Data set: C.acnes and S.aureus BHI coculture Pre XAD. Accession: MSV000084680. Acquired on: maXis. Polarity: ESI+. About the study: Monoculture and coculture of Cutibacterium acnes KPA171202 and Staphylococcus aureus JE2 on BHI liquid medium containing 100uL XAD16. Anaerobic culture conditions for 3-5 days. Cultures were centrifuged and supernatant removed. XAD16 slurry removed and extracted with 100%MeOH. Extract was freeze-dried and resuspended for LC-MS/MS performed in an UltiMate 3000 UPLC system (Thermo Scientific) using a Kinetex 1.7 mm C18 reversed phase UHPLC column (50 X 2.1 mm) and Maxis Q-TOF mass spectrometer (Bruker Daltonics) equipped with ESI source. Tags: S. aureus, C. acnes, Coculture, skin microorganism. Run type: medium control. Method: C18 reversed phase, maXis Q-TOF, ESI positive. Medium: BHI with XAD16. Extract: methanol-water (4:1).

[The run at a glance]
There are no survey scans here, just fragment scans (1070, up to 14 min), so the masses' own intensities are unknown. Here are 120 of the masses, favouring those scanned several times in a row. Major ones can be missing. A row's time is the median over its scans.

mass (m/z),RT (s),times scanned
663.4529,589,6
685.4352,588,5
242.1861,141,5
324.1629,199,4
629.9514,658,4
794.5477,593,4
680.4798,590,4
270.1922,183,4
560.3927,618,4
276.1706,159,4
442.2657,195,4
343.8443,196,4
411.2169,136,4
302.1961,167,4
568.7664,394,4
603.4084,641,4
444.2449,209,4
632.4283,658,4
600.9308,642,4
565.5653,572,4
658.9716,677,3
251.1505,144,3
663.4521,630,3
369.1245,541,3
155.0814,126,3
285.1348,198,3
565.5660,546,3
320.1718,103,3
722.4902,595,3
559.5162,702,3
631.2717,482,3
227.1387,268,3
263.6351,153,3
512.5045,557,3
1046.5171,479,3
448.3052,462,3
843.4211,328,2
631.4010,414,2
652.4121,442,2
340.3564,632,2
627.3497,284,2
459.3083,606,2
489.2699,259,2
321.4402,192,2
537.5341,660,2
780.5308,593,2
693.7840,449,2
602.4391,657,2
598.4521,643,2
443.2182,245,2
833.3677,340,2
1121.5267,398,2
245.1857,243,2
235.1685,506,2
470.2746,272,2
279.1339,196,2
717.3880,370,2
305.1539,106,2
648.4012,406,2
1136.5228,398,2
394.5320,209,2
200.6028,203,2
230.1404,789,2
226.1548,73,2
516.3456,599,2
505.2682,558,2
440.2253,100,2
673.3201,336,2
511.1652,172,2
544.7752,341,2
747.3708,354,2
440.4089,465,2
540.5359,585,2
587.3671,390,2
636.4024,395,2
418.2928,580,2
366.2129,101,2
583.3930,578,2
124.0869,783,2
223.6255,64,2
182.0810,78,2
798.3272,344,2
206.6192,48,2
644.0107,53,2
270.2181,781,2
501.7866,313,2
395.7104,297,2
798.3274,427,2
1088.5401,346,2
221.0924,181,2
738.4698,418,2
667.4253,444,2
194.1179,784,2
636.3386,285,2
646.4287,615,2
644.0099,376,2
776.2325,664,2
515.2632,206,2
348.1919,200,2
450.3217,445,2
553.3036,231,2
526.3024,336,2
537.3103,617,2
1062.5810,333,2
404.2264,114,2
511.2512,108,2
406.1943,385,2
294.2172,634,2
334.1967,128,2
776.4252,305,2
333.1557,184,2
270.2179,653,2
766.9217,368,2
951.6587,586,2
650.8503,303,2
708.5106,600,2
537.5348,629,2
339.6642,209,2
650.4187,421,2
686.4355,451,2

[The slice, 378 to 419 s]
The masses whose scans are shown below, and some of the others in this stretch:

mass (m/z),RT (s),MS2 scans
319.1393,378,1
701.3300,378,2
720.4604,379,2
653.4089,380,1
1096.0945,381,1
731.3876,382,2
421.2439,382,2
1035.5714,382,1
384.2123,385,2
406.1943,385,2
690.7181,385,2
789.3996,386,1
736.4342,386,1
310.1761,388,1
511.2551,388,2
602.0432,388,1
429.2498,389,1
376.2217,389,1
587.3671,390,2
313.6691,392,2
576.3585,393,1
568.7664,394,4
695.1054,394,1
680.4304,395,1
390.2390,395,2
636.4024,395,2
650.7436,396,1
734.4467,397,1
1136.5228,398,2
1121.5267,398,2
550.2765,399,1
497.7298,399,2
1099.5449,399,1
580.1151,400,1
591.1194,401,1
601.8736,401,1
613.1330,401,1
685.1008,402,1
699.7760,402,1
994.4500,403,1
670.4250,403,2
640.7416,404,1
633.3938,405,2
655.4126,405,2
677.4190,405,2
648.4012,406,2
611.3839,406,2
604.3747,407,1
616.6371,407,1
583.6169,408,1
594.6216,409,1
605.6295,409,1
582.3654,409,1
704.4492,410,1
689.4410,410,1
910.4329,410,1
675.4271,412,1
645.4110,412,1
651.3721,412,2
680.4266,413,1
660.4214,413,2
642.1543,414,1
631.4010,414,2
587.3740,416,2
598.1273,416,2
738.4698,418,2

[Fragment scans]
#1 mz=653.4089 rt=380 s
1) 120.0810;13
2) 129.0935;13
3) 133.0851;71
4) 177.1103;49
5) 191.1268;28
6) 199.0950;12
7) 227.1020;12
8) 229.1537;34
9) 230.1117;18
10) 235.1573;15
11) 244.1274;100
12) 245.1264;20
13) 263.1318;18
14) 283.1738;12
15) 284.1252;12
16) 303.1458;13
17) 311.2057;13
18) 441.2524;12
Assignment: By mass alone: 120.0810 C8H10N+.

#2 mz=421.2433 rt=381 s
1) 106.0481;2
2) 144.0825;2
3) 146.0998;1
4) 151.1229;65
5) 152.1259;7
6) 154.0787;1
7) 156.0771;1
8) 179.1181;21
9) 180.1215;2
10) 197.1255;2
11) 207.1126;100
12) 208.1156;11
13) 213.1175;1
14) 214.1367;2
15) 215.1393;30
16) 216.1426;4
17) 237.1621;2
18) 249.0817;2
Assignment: Likely formula C21H32N4O5 ([M+H]+, ion C21H33N4O5+). Likely class: Carboxylic acids and derivatives.
Assigned peaks: 215.1393 C10H19N2O3+; 207.1126 C11H15N2O2+; 179.1181 C10H15N2O+; 151.1229 C9H15N2+

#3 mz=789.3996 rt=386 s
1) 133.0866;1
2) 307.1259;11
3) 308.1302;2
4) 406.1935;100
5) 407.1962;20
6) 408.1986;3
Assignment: Ion formula probably C36H58N6NaO12+.

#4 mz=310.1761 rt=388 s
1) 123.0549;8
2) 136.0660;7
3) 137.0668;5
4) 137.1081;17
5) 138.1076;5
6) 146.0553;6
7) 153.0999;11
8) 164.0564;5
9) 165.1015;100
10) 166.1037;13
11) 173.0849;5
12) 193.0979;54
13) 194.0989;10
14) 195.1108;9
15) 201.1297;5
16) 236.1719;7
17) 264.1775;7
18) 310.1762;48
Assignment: Likely formula C15H23N3O4 ([M+H]+, ion C15H24N3O4+). Likely class: Carboxylic acids and derivatives.
Assigned peaks: 310.1762 C15H24N3O4+ (precursor); 193.0979 C10H13N2O2+; 165.1015 C9H13N2O+; 146.0553 C4H8N3O3+; 137.1081 C8H13N2+; 123.0549 C6H7N2O+

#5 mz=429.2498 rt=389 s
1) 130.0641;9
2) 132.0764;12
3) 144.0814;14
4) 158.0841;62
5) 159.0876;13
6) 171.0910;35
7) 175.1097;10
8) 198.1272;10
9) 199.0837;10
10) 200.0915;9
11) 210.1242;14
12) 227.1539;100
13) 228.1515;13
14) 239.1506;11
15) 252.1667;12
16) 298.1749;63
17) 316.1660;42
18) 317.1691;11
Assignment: Likely formula C23H32N4O4 ([M+H]+, ion C23H33N4O4+).
Assigned peaks: 316.1660 C17H22N3O3+; 298.1749 C14H24N3O4+; 239.1506 C11H19N4O2+; 228.1515 C16H20O+•; 227.1539 C15H19N2+; 210.1242 C10H16N3O2+; 200.0915 C9H14NO4+; 198.1272 C14H16N+; 171.0910 C11H11N2+; 158.0841 C10H10N2+•; 144.0814 C10H10N+; 132.0764 C4H10N3O2+; 130.0641 C9H8N+

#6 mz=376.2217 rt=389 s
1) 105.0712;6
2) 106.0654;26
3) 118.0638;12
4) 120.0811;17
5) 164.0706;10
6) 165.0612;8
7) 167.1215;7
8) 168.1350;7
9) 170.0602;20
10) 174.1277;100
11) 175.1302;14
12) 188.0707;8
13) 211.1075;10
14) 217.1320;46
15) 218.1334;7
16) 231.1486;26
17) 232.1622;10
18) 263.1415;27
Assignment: By mass alone: 174.1277 C12H16N+, 120.0811 C8H10N+, 106.0654 C7H8N+.

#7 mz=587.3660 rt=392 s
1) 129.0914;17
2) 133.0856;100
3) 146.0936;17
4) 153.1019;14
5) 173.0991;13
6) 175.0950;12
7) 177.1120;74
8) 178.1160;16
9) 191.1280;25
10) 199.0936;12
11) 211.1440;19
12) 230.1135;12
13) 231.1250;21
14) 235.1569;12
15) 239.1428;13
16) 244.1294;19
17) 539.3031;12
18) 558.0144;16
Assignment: By mass alone: 129.0914 C7H13O2+.

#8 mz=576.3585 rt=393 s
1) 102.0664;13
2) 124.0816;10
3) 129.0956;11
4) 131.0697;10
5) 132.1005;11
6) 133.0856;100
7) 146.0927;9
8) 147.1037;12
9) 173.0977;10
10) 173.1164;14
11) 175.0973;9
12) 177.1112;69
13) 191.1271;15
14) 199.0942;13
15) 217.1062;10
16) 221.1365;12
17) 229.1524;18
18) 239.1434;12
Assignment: Ion formula probably C25H54NO13+.
Chance of each structure for C25H53NO13 [M+H]+: COC(N)COCCOCCOCCOCCOCCOCCOCCOCCOCCOCCOCCO: 14%; something else: 86%
Assigned peaks: 239.1434 C17H19O+; 217.1062 C10H17O5+; 191.1271 C9H19O4+; 177.1112 C8H17O4+; 175.0973 C8H15O4+; 173.1164 C9H17O3+; 147.1037 C10H13N+•; 133.0856 C6H13O3+; 131.0697 C6H11O3+

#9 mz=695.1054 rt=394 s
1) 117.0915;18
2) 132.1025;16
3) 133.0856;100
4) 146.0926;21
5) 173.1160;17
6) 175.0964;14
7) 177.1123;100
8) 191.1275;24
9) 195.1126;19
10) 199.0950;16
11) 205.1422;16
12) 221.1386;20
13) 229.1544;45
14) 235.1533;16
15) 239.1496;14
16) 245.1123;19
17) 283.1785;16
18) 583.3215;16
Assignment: By mass alone: 132.1025 C6H14NO2+, 117.0915 C6H13O2+.

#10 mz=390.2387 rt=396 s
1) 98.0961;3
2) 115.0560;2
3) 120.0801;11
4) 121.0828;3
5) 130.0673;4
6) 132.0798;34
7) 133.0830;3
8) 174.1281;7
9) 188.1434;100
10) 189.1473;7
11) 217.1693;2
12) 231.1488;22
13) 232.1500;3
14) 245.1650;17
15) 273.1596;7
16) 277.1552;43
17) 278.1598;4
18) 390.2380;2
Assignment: Ion formula probably C21H32N3O4+.
Assigned peaks: 390.2380 C21H32N3O4+ (precursor); 277.1552 C15H21N2O3+; 273.1596 C16H21N2O2+; 245.1650 C15H21N2O+; 231.1488 C14H19N2O+; 188.1434 C13H18N+; 174.1281 C12H16N+; 132.0798 C9H10N+; 120.0801 C8H10N+

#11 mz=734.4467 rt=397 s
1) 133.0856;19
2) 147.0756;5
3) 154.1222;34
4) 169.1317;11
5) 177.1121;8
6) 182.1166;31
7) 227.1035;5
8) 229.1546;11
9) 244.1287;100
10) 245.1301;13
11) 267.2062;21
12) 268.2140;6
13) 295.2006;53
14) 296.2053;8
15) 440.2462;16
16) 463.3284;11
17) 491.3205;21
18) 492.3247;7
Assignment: Likely formula C36H59N7O9 ([M+H]+, ion C36H60N7O9+).
Assigned peaks: 295.2006 C16H27N2O3+; 268.2140 C13H26N5O+; 267.2062 C15H27N2O2+; 244.1287 C10H18N3O4+; 229.1546 C11H21N2O3+; 154.1222 C9H16NO+; 147.0756 C5H11N2O3+

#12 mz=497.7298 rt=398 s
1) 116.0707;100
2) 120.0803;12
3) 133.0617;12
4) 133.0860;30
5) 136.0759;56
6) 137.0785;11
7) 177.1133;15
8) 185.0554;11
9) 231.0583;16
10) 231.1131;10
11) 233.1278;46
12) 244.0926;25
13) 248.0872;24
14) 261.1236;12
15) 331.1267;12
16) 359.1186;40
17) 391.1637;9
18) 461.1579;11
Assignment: By mass alone: 120.0803 C8H10N+, 116.0707 C5H10NO2+.

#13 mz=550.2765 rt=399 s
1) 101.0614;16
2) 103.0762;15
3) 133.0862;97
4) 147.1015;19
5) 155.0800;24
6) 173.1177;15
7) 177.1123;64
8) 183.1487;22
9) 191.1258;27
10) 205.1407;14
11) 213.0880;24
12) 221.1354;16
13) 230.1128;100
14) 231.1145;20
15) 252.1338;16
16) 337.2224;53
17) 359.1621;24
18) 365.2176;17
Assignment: By mass alone: 103.0762 C5H11O2+.

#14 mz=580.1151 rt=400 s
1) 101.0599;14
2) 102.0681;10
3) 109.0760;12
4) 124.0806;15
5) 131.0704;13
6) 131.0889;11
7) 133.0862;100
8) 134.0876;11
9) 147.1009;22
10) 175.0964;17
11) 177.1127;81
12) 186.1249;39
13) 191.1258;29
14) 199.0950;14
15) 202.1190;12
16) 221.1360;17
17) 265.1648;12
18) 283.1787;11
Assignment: By mass alone: 109.0760 C6H9N2+. Ranked ion formulas (unconfirmed): C29H21F3N3O5S+, score 0.42.

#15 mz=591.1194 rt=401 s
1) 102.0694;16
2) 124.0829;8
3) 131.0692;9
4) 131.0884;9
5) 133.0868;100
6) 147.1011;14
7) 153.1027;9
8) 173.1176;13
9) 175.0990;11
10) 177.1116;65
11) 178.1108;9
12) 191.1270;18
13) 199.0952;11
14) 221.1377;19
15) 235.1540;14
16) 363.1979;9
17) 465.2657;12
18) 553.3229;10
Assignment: By mass alone: 153.1027 C8H13N2O+, 133.0868 C6H13O3+.

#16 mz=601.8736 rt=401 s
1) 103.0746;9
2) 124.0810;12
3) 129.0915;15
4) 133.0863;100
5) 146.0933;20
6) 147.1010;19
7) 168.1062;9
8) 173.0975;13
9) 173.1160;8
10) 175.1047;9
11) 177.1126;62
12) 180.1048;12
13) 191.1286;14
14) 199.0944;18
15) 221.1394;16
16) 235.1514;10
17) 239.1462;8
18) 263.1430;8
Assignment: By mass alone: 133.0863 C6H13O3+, 129.0915 C7H13O2+.

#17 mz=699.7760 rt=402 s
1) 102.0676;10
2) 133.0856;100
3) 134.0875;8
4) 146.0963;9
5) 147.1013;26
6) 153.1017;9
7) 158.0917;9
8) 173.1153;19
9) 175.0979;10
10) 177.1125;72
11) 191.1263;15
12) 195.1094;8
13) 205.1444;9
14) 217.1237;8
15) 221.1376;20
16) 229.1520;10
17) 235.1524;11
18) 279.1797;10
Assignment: By mass alone: 146.0963 C10H12N+.

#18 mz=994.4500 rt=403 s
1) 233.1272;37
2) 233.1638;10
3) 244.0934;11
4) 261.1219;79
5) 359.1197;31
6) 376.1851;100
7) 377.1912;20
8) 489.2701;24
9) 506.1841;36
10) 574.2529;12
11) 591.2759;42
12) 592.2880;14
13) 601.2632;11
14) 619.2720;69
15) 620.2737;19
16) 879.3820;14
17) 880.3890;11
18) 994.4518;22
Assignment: Ion formula probably C47H64N9O15+.
Assigned peaks: 994.4518 C47H64N9O15+ (precursor); 879.3820 C43H55N6O14+

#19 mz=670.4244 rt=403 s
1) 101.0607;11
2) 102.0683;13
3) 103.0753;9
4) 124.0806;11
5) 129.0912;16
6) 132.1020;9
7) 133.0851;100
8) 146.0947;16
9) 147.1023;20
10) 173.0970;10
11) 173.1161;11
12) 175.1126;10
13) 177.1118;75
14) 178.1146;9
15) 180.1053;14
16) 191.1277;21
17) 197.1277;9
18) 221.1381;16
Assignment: By mass alone: 147.1023 C7H15O3+, 101.0607 C5H9O2+.

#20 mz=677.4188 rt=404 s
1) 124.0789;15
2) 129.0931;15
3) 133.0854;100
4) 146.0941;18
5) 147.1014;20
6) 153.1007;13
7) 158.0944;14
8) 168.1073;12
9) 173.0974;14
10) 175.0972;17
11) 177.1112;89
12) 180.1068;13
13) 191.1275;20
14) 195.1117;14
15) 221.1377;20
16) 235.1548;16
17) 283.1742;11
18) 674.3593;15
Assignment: Not annotated.

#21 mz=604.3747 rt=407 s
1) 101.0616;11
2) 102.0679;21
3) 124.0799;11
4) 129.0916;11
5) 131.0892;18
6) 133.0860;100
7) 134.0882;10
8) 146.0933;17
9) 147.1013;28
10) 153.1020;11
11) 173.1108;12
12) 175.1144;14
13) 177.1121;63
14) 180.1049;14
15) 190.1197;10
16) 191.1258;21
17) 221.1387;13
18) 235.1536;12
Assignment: By mass alone: 129.0916 C7H13O2+.

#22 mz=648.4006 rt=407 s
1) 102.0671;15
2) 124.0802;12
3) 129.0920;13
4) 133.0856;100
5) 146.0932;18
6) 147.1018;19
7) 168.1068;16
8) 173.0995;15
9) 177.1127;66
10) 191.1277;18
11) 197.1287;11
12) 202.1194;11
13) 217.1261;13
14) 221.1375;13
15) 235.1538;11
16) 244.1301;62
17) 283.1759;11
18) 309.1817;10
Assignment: By mass alone: 129.0920 C7H13O2+.

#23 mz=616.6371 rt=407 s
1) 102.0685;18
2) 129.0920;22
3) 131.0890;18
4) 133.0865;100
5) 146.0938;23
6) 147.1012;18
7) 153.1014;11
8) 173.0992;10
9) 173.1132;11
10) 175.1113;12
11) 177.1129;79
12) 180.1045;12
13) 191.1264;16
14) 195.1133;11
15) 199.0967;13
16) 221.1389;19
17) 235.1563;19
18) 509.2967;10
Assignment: By mass alone: 133.0865 C6H13O3+, 129.0920 C7H13O2+.

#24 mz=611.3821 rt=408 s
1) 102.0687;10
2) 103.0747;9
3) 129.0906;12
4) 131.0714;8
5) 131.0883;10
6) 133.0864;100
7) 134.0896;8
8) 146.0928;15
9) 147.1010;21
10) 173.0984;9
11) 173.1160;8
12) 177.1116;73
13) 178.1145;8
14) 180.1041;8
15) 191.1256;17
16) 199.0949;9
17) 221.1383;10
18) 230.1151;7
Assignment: [M+H]+ of C30H58O10S; a weak lead is CCCCCCCCC=CCCCCCCCCOCCOCCOCCOCCOCCOC(=O)CS(=O)(=O)O or something close to it. This scan alone may not settle the call.
Assigned peaks: 221.1383 C10H21O5+; 177.1116 C8H17O4+; 173.0984 C9H17OS+; 147.1010 C7H15O3+; 133.0864 C6H13O3+; 131.0883 C7H15S+; 131.0714 C6H11O3+; 129.0906 C7H13O2+; 103.0747 C5H11O2+

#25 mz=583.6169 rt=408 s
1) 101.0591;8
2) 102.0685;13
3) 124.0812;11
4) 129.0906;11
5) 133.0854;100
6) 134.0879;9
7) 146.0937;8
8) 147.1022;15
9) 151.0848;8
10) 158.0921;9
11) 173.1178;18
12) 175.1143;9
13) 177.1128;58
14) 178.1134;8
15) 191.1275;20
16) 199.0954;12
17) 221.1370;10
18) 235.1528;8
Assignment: By mass alone: 173.1178 C9H17O3+, 158.0921 C6H12N3O2+, 147.1022 C7H15O3+.

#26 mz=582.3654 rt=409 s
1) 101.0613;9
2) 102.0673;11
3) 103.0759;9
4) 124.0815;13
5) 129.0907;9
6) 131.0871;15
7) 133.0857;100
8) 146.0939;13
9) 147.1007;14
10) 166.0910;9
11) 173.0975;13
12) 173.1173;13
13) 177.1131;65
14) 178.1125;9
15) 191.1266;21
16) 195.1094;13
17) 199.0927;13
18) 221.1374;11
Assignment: By mass alone: 103.0759 C5H11O2+.

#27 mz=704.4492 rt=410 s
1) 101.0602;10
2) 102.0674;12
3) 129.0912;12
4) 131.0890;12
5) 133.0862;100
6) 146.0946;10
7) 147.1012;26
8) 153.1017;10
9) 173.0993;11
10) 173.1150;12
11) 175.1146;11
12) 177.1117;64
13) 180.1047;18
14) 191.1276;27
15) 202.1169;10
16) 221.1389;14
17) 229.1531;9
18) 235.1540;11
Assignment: By mass alone: 101.0602 C5H9O2+.

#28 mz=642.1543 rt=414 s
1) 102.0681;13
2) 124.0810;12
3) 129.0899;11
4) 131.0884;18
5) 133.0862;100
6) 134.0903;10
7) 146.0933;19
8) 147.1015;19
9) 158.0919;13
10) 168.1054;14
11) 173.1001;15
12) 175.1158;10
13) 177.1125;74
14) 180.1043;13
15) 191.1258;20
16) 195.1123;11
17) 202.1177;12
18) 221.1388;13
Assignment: By mass alone: 158.0919 C6H12N3O2+.

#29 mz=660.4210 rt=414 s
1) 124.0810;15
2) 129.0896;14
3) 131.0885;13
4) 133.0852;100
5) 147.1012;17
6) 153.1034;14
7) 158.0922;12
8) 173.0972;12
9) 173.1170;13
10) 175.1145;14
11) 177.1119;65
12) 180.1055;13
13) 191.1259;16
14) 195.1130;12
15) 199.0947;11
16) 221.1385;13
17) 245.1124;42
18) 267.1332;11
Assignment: By mass alone: 153.1034 C8H13N2O+.

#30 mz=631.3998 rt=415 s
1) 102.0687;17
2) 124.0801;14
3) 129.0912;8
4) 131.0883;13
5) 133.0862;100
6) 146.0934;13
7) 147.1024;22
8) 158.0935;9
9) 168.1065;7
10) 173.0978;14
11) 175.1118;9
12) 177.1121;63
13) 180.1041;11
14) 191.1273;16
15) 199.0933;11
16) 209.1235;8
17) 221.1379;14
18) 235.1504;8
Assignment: By mass alone: 147.1024 C7H15O3+.

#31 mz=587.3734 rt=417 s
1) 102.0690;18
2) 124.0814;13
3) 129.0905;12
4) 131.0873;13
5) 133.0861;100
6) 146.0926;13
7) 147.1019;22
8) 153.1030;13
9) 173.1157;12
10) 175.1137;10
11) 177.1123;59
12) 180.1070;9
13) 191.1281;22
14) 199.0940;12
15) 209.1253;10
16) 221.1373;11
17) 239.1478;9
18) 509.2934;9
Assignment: By mass alone: 153.1030 C8H13N2O+.

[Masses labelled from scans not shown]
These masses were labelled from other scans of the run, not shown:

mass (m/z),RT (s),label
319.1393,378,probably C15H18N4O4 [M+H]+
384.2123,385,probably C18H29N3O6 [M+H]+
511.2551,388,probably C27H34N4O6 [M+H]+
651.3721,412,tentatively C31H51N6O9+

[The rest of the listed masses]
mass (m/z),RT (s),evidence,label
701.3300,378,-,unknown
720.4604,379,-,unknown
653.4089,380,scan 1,unknown
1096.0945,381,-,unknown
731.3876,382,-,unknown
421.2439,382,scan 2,probably C21H32N4O5 [M+H]+
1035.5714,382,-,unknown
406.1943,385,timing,probably [M+Na]+ of the molecule that gives 384.2123 (C18H29N3O6)
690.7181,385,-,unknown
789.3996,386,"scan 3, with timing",probably [2M+Na]+ of the molecule that gives 384.2123 (C18H29N3O6)
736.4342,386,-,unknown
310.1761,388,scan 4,probably C15H23N3O4 [M+H]+
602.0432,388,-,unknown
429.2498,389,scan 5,probably C23H32N4O4 [M+H]+
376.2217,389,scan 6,unknown
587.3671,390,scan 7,unknown
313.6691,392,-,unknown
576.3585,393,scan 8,tentatively C25H54NO13+
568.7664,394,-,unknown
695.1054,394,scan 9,unknown
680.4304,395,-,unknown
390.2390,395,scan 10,tentatively C21H32N3O4+
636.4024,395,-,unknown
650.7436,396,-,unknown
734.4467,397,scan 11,probably C36H59N7O9 [M+H]+
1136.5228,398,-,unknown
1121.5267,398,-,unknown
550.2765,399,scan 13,unknown
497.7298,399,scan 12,unknown
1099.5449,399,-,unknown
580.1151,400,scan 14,unknown
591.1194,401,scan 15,unknown
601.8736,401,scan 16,unknown
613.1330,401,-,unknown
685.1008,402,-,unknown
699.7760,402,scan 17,unknown
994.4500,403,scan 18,tentatively C47H64N9O15+
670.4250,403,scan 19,unknown
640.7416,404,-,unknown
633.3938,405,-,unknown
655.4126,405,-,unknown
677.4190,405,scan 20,unknown
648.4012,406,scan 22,unknown
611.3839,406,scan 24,"tentatively CCCCCCCCC=CCCCCCCCCOCCOCCOCCOCCOCCOC(=O)CS(=O)(=O)O or an isomer, C30H58O10S [M+H]+, usually a lab contaminant"
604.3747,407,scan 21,unknown
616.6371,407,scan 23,unknown
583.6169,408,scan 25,unknown
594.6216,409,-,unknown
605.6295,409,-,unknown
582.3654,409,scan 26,unknown
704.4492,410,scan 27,unknown
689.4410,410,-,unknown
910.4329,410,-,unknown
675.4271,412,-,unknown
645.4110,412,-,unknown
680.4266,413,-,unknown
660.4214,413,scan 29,unknown
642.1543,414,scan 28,unknown
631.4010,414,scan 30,unknown
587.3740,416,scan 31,unknown
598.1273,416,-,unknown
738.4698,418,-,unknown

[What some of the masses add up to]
- At 385 s, 3 masses probably come from one molecule, C18H29N3O6: 384.2123 [M+H]+, 406.1943 [M+Na]+ and 789.3996 [2M+Na]+.